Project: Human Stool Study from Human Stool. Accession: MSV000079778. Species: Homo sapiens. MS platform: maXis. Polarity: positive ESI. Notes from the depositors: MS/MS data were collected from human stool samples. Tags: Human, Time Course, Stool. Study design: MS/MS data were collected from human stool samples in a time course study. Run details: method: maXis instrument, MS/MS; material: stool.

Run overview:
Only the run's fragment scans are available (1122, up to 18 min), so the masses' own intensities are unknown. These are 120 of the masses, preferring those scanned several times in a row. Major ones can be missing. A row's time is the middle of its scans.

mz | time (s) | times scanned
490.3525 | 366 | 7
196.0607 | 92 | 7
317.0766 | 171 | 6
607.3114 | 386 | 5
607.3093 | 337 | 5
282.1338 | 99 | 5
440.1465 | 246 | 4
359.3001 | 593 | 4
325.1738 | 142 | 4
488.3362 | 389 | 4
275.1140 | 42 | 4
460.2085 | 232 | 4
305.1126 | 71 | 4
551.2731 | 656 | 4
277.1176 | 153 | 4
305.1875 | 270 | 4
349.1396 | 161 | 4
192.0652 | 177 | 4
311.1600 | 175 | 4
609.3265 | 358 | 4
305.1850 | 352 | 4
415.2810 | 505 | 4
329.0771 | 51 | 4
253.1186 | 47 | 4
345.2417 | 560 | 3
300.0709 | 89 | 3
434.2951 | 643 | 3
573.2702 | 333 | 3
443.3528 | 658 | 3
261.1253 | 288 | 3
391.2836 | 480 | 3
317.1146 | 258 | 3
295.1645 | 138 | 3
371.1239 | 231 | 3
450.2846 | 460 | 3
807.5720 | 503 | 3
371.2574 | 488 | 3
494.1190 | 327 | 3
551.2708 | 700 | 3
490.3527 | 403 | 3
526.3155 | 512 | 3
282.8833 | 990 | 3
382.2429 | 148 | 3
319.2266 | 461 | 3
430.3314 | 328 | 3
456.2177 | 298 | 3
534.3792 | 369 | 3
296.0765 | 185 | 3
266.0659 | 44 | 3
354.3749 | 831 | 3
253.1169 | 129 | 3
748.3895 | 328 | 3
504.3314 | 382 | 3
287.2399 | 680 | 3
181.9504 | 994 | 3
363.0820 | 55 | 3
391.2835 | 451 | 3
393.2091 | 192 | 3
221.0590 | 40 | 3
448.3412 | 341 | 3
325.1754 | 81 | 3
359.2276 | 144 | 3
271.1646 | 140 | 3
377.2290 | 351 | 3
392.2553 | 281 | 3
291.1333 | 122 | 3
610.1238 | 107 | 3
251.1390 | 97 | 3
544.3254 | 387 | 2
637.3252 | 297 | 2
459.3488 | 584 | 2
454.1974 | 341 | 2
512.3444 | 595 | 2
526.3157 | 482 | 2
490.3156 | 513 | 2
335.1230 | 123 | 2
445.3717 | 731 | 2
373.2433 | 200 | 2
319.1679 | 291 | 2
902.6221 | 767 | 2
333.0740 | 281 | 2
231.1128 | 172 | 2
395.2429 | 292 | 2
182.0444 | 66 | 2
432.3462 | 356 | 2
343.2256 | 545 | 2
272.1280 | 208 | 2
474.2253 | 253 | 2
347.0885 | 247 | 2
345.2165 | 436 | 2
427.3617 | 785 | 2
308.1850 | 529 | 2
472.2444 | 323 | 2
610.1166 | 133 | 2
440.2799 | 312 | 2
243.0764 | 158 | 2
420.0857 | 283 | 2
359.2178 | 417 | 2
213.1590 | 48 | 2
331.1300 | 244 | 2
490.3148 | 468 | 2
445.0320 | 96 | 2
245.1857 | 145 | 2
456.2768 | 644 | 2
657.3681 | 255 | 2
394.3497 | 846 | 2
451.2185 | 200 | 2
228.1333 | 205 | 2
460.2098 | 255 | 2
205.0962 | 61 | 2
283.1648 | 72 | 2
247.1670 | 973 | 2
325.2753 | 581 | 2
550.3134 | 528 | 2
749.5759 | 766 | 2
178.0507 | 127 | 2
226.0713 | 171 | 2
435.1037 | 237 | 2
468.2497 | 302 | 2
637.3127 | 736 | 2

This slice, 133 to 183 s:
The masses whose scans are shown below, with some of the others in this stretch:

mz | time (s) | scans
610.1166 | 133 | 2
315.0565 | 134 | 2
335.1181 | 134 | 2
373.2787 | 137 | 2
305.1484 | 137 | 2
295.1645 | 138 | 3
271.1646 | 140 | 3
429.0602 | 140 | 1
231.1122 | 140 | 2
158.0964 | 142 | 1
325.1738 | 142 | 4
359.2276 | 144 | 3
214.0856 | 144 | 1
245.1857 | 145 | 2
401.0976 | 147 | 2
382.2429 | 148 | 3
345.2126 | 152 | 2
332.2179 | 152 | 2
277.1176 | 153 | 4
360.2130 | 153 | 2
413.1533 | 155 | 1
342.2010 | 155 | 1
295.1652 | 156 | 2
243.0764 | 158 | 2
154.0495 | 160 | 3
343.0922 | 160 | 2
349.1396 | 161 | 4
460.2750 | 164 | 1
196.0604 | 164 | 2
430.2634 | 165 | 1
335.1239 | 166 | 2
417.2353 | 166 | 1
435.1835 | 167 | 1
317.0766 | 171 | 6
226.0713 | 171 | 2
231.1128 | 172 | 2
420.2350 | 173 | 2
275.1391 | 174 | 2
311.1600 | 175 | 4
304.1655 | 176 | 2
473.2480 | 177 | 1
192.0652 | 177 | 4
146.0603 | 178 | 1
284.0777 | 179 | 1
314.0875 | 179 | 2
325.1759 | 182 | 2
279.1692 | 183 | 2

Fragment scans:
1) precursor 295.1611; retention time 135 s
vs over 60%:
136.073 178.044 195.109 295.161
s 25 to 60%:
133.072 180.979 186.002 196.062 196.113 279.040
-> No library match. No formula scored well.

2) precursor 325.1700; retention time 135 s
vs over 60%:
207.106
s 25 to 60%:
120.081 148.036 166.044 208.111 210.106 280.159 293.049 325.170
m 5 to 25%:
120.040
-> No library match. No formula scored well. Low-mass fragments fit 120.081 C8H10N+. Possible markers: 120.081 (phenylalanine immonium).

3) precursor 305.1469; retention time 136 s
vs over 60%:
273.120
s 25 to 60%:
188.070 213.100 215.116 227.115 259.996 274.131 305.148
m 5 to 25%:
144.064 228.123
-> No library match. Candidate ion formulas, none certain: C16H21N2O4+, score 0.22. Losses from the precursor: CH4O to 273.120.

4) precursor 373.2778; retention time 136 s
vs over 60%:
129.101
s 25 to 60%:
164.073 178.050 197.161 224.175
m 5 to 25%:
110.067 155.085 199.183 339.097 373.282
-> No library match. No formula scored well. Low-mass fragments fit 155.085 C12H11+.

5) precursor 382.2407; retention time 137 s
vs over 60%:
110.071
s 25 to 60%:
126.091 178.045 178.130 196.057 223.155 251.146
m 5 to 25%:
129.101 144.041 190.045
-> Best ion formula, uncertain: C18H32N5O4+. A better scan would help confirm this.
Ranked candidates for C18H31N5O4 [M+H]+: 9% CC(C)CC(NC(=O)C(CC(C)C)NC(=O)C(N)Cc1cnc[nH]1)C(=O)O; 9% CCC(C)C(NC(=O)C(NC(=O)C(N)Cc1cnc[nH]1)C(C)CC)C(=O)O; 8% CC(C)CC(N)C(=O)NC(Cc1cnc[nH]1)C(=O)NC(CC(C)C)C(=O)O; 7% CCC(C)C(NC(=O)C(N)Cc1cnc[nH]1)C(=O)NC(CC(C)C)C(=O)O; 5% CCC(C)C(NC(=O)C(Cc1cnc[nH]1)NC(=O)C(N)CC(C)C)C(=O)O; 62% other
Annotated peaks: 110.071 = C5H8N3+; 126.091 = C7H12NO+; 178.130 = C5H16N5O2+; 223.155 = C11H19N4O+

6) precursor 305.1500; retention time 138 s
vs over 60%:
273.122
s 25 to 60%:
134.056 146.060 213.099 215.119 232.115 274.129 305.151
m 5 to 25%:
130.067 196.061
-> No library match. Candidate ion formulas, none certain: C16H21N2O4+, score 0.10. Losses from the precursor: CH4O to 273.122.

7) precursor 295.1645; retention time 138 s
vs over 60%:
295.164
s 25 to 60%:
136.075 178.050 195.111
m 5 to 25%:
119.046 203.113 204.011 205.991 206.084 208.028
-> Ion C15H23N2O4+, likely [M+H]+ of C15H22N2O4; structure open. A better scan would help confirm this.
Annotated peaks: 119.046 = C3H7N2O3+; 136.075 = C8H10NO+; 178.050 = C9H8NO3+; 195.111 = C10H15N2O2+; 295.164 = C15H23N2O4+ (precursor)

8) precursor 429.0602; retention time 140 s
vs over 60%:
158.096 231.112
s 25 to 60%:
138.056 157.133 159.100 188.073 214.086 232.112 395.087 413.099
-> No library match. No formula scored well. Low-mass fragments fit 158.096 C11H12N+, 138.056 C7H8NO2+.

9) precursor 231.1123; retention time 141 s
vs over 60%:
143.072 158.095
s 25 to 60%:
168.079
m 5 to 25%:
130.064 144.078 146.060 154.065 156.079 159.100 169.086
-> Level 3: C13H14N2O2 | [M+H]+ | Tetrahydroharman-3-carboxylic acid or isomer | CC1NC(C(=O)O)Cc2c1[nH]c1ccccc21.
Annotated peaks: 130.064 = C9H8N+; 146.060 = C9H8NO+ (C4H7NO lost); 154.065 = C11H8N+ (C2H7NO2 lost); 158.095 = C11H12N+ (C2H3NO2 lost); 168.079 = C12H10N+ (CH5NO2 lost)

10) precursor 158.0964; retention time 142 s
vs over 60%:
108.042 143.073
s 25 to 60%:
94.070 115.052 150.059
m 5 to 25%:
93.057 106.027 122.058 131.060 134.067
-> Best ion formula, uncertain: C11H12N+. May be an in-source fragment. Some main peaks are unassigned, so the spectrum may be mixed.

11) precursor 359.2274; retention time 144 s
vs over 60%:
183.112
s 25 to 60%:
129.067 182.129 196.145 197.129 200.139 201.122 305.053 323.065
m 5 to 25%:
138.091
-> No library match. Candidate ion formulas, none certain: C16H31N4O5+, score 0.09.

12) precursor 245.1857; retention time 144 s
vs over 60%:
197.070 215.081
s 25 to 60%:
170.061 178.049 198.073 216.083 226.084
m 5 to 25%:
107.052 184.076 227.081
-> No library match. No formula scored well.

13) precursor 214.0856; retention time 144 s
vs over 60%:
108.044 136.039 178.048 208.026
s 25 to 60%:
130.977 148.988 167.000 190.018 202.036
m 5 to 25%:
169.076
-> Appears at about the same time as scan 9, and the two masses fit one molecule, C13H14N2O2, as [M+H]+ there and [M+H-NH3]+ here. So this ion is probably C13H12NO2+.

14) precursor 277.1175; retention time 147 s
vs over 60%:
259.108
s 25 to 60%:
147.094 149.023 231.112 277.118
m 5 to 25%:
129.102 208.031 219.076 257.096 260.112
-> Ion C14H17N2O4+, likely [M+H]+ of C14H16N2O4; structure open.
Annotated peaks: 129.102 = C6H13N2O+; 149.023 = C8H5O3+; 219.076 = C11H11N2O3+ (C3H6O lost); 231.112 = C13H15N2O2+ (CH2O2 lost); 259.108 = C14H15N2O3+ (H2O lost); 277.118 = C14H17N2O4+ (precursor)

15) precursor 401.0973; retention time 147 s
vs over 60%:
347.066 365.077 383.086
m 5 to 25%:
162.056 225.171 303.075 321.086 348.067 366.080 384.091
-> Ion C19H17N2O8+, likely [M+H]+ of C19H16N2O8; structure open.
Annotated peaks: 162.056 = C9H8NO2+; 303.075 = C18H11N2O3+; 321.086 = C18H13N2O4+ (CH4O4 lost); 347.066 = C19H11N2O5+ (3 H2O lost); 365.077 = C19H13N2O6+ (2 H2O lost); 383.086 = C19H15N2O7+ (H2O lost)

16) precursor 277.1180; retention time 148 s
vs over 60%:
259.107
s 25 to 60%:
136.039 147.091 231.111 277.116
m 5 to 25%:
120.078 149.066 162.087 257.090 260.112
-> Ion C14H17N2O4+, likely [M+H]+ of C14H16N2O4; structure open.
Annotated peaks: 136.039 = C7H6NO2+; 147.091 = C9H11N2+; 231.111 = C13H15N2O2+ (CH2O2 lost); 259.107 = C14H15N2O3+ (H2O lost); 277.116 = C14H17N2O4+ (precursor)

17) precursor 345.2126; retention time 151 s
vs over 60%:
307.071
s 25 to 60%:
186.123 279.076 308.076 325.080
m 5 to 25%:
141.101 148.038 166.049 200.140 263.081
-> Composition C15H29N4O5+; not identified further. A better scan would help confirm this. Some main peaks are unassigned, so the spectrum may be mixed.

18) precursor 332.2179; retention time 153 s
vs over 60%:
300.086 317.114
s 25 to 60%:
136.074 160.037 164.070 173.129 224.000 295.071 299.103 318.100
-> Composition C15H30N3O5+; not identified further. A better scan would help confirm this. Some main peaks are unassigned, so the spectrum may be mixed.

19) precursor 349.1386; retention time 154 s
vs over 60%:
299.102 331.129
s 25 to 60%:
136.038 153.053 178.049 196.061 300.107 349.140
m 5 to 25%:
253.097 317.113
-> Ion C17H21N2O6+, likely [M+H]+ of C17H20N2O6; structure open.
Annotated peaks: 136.038 = C7H6NO2+; 153.053 = C8H9O3+; 178.049 = C9H8NO3+; 196.061 = C9H10NO4+; 253.097 = C15H13N2O2+; 299.102 = C16H15N2O4+; 317.113 = C16H17N2O5+ (CH4O lost); 331.129 = C17H19N2O5+ (H2O lost); 349.140 = C17H21N2O6+ (precursor)

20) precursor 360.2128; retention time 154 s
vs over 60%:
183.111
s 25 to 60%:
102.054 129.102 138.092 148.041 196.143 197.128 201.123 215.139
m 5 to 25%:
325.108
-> Ion C16H30N3O6+, likely [M+H]+ of C16H29N3O6; structure open. A better scan would help confirm this.
Annotated peaks: 102.054 = C4H8NO2+; 129.102 = C6H13N2O+; 138.092 = C8H12NO+; 183.111 = C9H15N2O2+; 196.143 = C10H18N3O+; 197.128 = C10H17N2O2+; 201.123 = C9H17N2O3+; 215.139 = C10H19N2O3+

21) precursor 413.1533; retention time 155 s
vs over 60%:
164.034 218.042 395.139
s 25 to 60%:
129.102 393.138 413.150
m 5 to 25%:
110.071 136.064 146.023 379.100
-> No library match. No formula scored well.

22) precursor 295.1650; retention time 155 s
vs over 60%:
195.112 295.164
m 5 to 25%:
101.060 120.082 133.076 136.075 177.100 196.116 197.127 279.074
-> Composition C15H23N2O4+; not identified further.
Annotated peaks: 101.060 = C5H9O2+; 120.082 = C8H10N+; 133.076 = C8H9N2+; 136.075 = C8H10NO+; 195.112 = C10H15N2O2+; 197.127 = C10H17N2O2+ (C5H6O2 lost); 295.164 = C15H23N2O4+ (precursor)

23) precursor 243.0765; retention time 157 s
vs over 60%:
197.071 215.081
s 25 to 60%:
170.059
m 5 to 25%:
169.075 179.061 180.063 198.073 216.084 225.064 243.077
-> Ion C13H11N2O3+, likely [M+H]+ of C13H10N2O3; structure open.
Ranked candidates for C13H10N2O3 [M+H]+: 8% Cc1nc(C(=O)O)cc2c1[nH]c1ccc(O)cc12 (in silico); 4% 5-(6-hydroxy-1H-indol-3-yl)-1H-pyrrole-2-carboxylic acid, O=C(O)c1ccc(-c2c[nH]c3cc(O)ccc23)[nH]1; 3% Cc1nc(C(=O)O)cc2c1[nH]c1cc(O)ccc12 (in silico); 3% 5-(4-hydroxy-1H-indol-3-yl)-1H-pyrrole-2-carboxylic acid, O=C(O)c1ccc(-c2c[nH]c3cccc(O)c23)[nH]1; 82% other
Annotated peaks: 169.075 = C11H9N2+ (C2H2O3 lost); 170.059 = C11H8NO+ (C2H3NO2 lost); 179.061 = C12H7N2+ (CH2O2 + H2O lost); 197.071 = C12H9N2O+ (CH2O2 lost); 215.081 = C12H11N2O2+ (CO lost); 225.064 = C13H9N2O2+ (H2O lost); 243.077 = C13H11N2O3+ (precursor)

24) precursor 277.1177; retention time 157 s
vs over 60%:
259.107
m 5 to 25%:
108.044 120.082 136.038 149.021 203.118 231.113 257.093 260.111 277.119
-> Ion C14H17N2O4+, likely [M+H]+ of C14H16N2O4; structure open.
Annotated peaks: 108.044 = C6H6NO+; 120.082 = C8H10N+; 136.038 = C7H6NO2+; 203.118 = C12H15N2O+ (C2H2O3 lost); 231.113 = C13H15N2O2+ (CH2O2 lost); 259.107 = C14H15N2O3+ (H2O lost); 277.119 = C14H17N2O4+ (precursor)

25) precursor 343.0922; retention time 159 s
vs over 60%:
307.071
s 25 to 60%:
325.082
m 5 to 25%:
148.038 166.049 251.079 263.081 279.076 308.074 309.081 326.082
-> Ion C17H15N2O6+, likely [M+H]+ of C17H14N2O6; structure open.
Annotated peaks: 148.038 = C8H6NO2+; 166.049 = C8H8NO3+; 251.079 = C15H11N2O2+ (C2H4O4 lost); 263.081 = C16H11N2O2+ (CH4O4 lost); 279.076 = C16H11N2O3+ (CH2O2 + H2O lost); 307.071 = C17H11N2O4+ (2 H2O lost); 325.082 = C17H13N2O5+ (H2O lost)

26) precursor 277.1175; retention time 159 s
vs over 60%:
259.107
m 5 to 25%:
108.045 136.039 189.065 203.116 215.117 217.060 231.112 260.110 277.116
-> Ion C14H17N2O4+, likely [M+H]+ of C14H16N2O4; structure open.
Annotated peaks: 108.045 = C6H6NO+; 136.039 = C7H6NO2+; 189.065 = C10H9N2O2+ (C4H8O2 lost); 203.116 = C12H15N2O+ (C2H2O3 lost); 215.117 = C13H15N2O+ (CH2O3 lost); 217.060 = C11H9N2O3+ (C3H8O lost); 231.112 = C13H15N2O2+ (CH2O2 lost); 259.107 = C14H15N2O3+ (H2O lost); 277.116 = C14H17N2O4+ (precursor)

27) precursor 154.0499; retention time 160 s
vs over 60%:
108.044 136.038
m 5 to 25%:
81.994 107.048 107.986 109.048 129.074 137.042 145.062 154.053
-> Ion C7H8NO3+, likely [M+H]+ of C7H7NO3; structure open. A better scan would help confirm this.
Ranked candidates for C7H7NO3 [M+H]+: 15% 5-Aminosalicylic acid, Nc1ccc(O)c(C(=O)O)c1; 8% O=C1C=CC(CO)=CC1=NO; 8% 2-Amino-5-hydroxybenzoic acid, Nc1ccc(O)cc1C(=O)O; 7% 3-Hydroxyanthranilic acid, Nc1c(O)cccc1C(=O)O; 5% 4-methyl-2-nitrophenol, Cc1ccc(O)c([N+](=O)[O-])c1; 57% other
Annotated peaks: 108.044 = C6H6NO+ (CH2O2 lost); 136.038 = C7H6NO2+ (H2O lost)

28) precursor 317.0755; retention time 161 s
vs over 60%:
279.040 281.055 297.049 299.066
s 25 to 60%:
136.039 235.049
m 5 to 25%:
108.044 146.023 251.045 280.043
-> Ion C15H13N2O6+, likely [M+H]+ of C15H12N2O6; structure open.

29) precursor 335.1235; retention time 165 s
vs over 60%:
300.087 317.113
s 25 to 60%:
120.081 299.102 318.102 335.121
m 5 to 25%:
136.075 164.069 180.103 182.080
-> Composition C16H19N2O6+; not identified further.
Annotated peaks: 120.081 = C8H10N+; 136.075 = C8H10NO+; 164.069 = C9H10NO2+; 182.080 = C9H12NO3+; 299.102 = C16H15N2O4+ (2 H2O lost); 300.087 = C16H14NO5+ (H2O + NH3 lost); 317.113 = C16H17N2O5+ (H2O lost); 335.121 = C16H19N2O6+ (precursor)

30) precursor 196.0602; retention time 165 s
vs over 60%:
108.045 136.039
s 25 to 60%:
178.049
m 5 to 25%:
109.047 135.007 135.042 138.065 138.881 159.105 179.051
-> Likely N-Acetyl Mesalazine, CC(=O)Nc1ccc(O)c(C(=O)O)c1 (C9H9NO4, [M+H]+).
Ranked candidates for C9H9NO4 [M+H]+: 80% N-Acetyl Mesalazine, CC(=O)Nc1ccc(O)c(C(=O)O)c1; 20% other
Annotated peaks: 108.045 = C6H6NO+ (C3H4O3 lost); 135.042 = C8H7O2+ (CH3NO2 lost); 136.039 = C7H6NO2+ (C2H4O2 lost); 178.049 = C9H8NO3+ (H2O lost)

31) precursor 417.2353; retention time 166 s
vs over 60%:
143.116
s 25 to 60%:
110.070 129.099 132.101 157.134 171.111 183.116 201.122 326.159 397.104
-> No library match. No formula scored well. Low-mass fragments fit 157.134 C8H17N2O+.

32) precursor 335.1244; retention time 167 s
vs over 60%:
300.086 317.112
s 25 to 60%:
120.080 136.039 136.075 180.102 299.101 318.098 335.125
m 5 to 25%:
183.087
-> Composition C16H19N2O6+; not identified further.
Annotated peaks: 120.080 = C8H10N+; 136.039 = C7H6NO2+; 136.075 = C8H10NO+; 180.102 = C10H14NO2+; 299.101 = C16H15N2O4+ (2 H2O lost); 300.086 = C16H14NO5+ (H2O + NH3 lost); 317.112 = C16H17N2O5+ (H2O lost); 318.098 = C16H16NO6+ (NH3 lost); 335.125 = C16H19N2O6+ (precursor)

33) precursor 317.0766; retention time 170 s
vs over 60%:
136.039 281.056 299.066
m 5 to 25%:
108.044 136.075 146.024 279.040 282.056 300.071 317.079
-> Ion C15H13N2O6+, likely [M+H]+ of C15H12N2O6; structure open.
Annotated peaks: 108.044 = C6H6NO+; 136.039 = C7H6NO2+; 281.056 = C15H9N2O4+ (2 H2O lost); 299.066 = C15H11N2O5+ (H2O lost); 317.079 = C15H13N2O6+ (precursor)

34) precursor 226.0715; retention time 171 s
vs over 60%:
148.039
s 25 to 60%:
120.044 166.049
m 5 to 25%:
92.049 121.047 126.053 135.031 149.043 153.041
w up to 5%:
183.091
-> Ion C10H12NO5+, likely [M+H]+ of C10H11NO5; structure open.
Ranked candidates for C10H11NO5 [M+H]+: 17% O=C(O)CCNc1cc(C(=O)O)ccc1O (in silico); 83% other
Annotated peaks: 92.049 = C6H6N+; 120.044 = C7H6NO+; 148.039 = C8H6NO2+ (C2H6O3 lost); 166.049 = C8H8NO3+ (C2H4O2 lost)

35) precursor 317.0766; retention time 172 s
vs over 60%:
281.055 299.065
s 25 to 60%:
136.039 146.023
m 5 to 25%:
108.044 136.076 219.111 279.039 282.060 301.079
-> Ion C15H13N2O6+, likely [M+H]+ of C15H12N2O6; structure open.
Annotated peaks: 108.044 = C6H6NO+; 136.039 = C7H6NO2+; 281.055 = C15H9N2O4+ (2 H2O lost); 299.065 = C15H11N2O5+ (H2O lost)

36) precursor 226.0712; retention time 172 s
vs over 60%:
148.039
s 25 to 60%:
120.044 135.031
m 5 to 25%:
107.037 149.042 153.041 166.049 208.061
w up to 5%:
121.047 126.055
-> Ion C10H12NO5+, likely [M+H]+ of C10H11NO5; structure open.
Ranked candidates for C10H11NO5 [M+H]+: 17% O=C(O)CCNc1cc(C(=O)O)ccc1O (in silico); 83% other
Annotated peaks: 120.044 = C7H6NO+; 126.055 = C6H8NO2+; 148.039 = C8H6NO2+ (C2H6O3 lost); 166.049 = C8H8NO3+ (C2H4O2 lost); 208.061 = C10H10NO4+ (H2O lost)

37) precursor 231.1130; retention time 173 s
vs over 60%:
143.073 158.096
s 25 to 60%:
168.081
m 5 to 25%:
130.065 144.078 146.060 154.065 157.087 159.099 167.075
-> Tentative: Tetrahydroharman-3-carboxylic acid (C13H14N2O2, [M+H]+), CC1NC(C(=O)O)Cc2c1[nH]c1ccccc21, or a close isomer.
Annotated peaks: 130.065 = C9H8N+; 146.060 = C9H8NO+ (C4H7NO lost); 154.065 = C11H8N+ (C2H7NO2 lost); 158.096 = C11H12N+ (C2H3NO2 lost); 168.081 = C12H10N+ (CH5NO2 lost)

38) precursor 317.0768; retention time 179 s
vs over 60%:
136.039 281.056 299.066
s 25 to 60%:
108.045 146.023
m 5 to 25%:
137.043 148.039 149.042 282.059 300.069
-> Ion C15H13N2O6+, likely [M+H]+ of C15H12N2O6; structure open. Class: Benzene and substituted derivatives.
Annotated peaks: 108.045 = C6H6NO+; 136.039 = C7H6NO2+; 148.039 = C8H6NO2+; 281.056 = C15H9N2O4+ (2 H2O lost); 299.066 = C15H11N2O5+ (H2O lost)

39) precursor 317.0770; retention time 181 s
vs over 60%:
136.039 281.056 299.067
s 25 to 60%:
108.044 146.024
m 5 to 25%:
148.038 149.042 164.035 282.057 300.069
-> Ion C15H13N2O6+, likely [M+H]+ of C15H12N2O6; structure open.
Annotated peaks: 108.044 = C6H6NO+; 136.039 = C7H6NO2+; 148.038 = C8H6NO2+; 164.035 = C8H6NO3+; 281.056 = C15H9N2O4+ (2 H2O lost); 299.067 = C15H11N2O5+ (H2O lost)

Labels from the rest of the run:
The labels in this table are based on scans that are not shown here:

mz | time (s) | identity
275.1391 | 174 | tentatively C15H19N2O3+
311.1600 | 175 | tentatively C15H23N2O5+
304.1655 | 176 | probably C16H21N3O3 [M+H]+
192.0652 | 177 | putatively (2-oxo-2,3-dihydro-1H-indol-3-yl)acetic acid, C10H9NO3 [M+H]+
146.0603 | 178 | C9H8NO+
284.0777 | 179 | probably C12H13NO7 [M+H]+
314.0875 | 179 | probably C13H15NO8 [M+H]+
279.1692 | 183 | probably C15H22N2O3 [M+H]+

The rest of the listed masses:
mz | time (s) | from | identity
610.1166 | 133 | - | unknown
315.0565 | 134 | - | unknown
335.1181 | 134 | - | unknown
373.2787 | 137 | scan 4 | unknown
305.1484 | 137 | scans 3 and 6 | unknown
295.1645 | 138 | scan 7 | probably C15H22N2O4 [M+H]+
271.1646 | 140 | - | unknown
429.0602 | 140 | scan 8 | unknown
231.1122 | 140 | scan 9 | tentatively Tetrahydroharman-3-carboxylic acid or an isomer, C13H14N2O2 [M+H]+
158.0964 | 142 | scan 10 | tentatively C11H12N+ (the spectrum may be mixed)
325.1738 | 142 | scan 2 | unknown
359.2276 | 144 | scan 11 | unknown
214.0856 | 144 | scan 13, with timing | probably [M+H-NH3]+ of the molecule that gives 231.1122 (tentatively Tetrahydroharman-3-carboxylic acid or an isomer)
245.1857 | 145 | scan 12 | unknown
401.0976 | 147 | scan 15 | probably C19H16N2O8 [M+H]+
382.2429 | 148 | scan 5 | tentatively C18H32N5O4+
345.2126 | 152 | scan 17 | probably C15H29N4O5+ (the spectrum may be mixed)
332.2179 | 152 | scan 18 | probably C15H30N3O5+ (the spectrum may be mixed)
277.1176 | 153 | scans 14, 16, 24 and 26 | probably C14H16N2O4 [M+H]+
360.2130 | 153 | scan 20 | probably C16H29N3O6 [M+H]+
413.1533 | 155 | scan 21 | unknown
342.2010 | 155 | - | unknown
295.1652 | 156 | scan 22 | C15H23N2O4+
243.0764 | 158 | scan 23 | probably C13H10N2O3 [M+H]+
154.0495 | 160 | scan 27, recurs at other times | probably C7H7NO3 [M+H]+ (perhaps background, or a peak's tail)
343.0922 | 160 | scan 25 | probably C17H14N2O6 [M+H]+
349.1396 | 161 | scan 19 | probably C17H20N2O6 [M+H]+
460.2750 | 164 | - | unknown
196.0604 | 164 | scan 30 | likely N-Acetyl Mesalazine, C9H9NO4 [M+H]+
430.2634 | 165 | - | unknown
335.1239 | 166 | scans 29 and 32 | C16H19N2O6+
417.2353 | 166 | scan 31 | unknown
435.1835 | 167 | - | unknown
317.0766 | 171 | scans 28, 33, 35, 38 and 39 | probably C15H12N2O6 [M+H]+
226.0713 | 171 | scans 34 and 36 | probably C10H11NO5 [M+H]+
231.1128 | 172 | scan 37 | tentatively Tetrahydroharman-3-carboxylic acid or an isomer, C13H14N2O2 [M+H]+
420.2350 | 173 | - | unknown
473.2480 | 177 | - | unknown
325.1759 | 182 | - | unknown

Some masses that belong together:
- At 140 s, 2 masses probably come from one molecule, tentatively Tetrahydroharman-3-carboxylic acid or an isomer (C13H14N2O2): 231.1122 [M+H]+ and 214.0856 [M+H-NH3]+.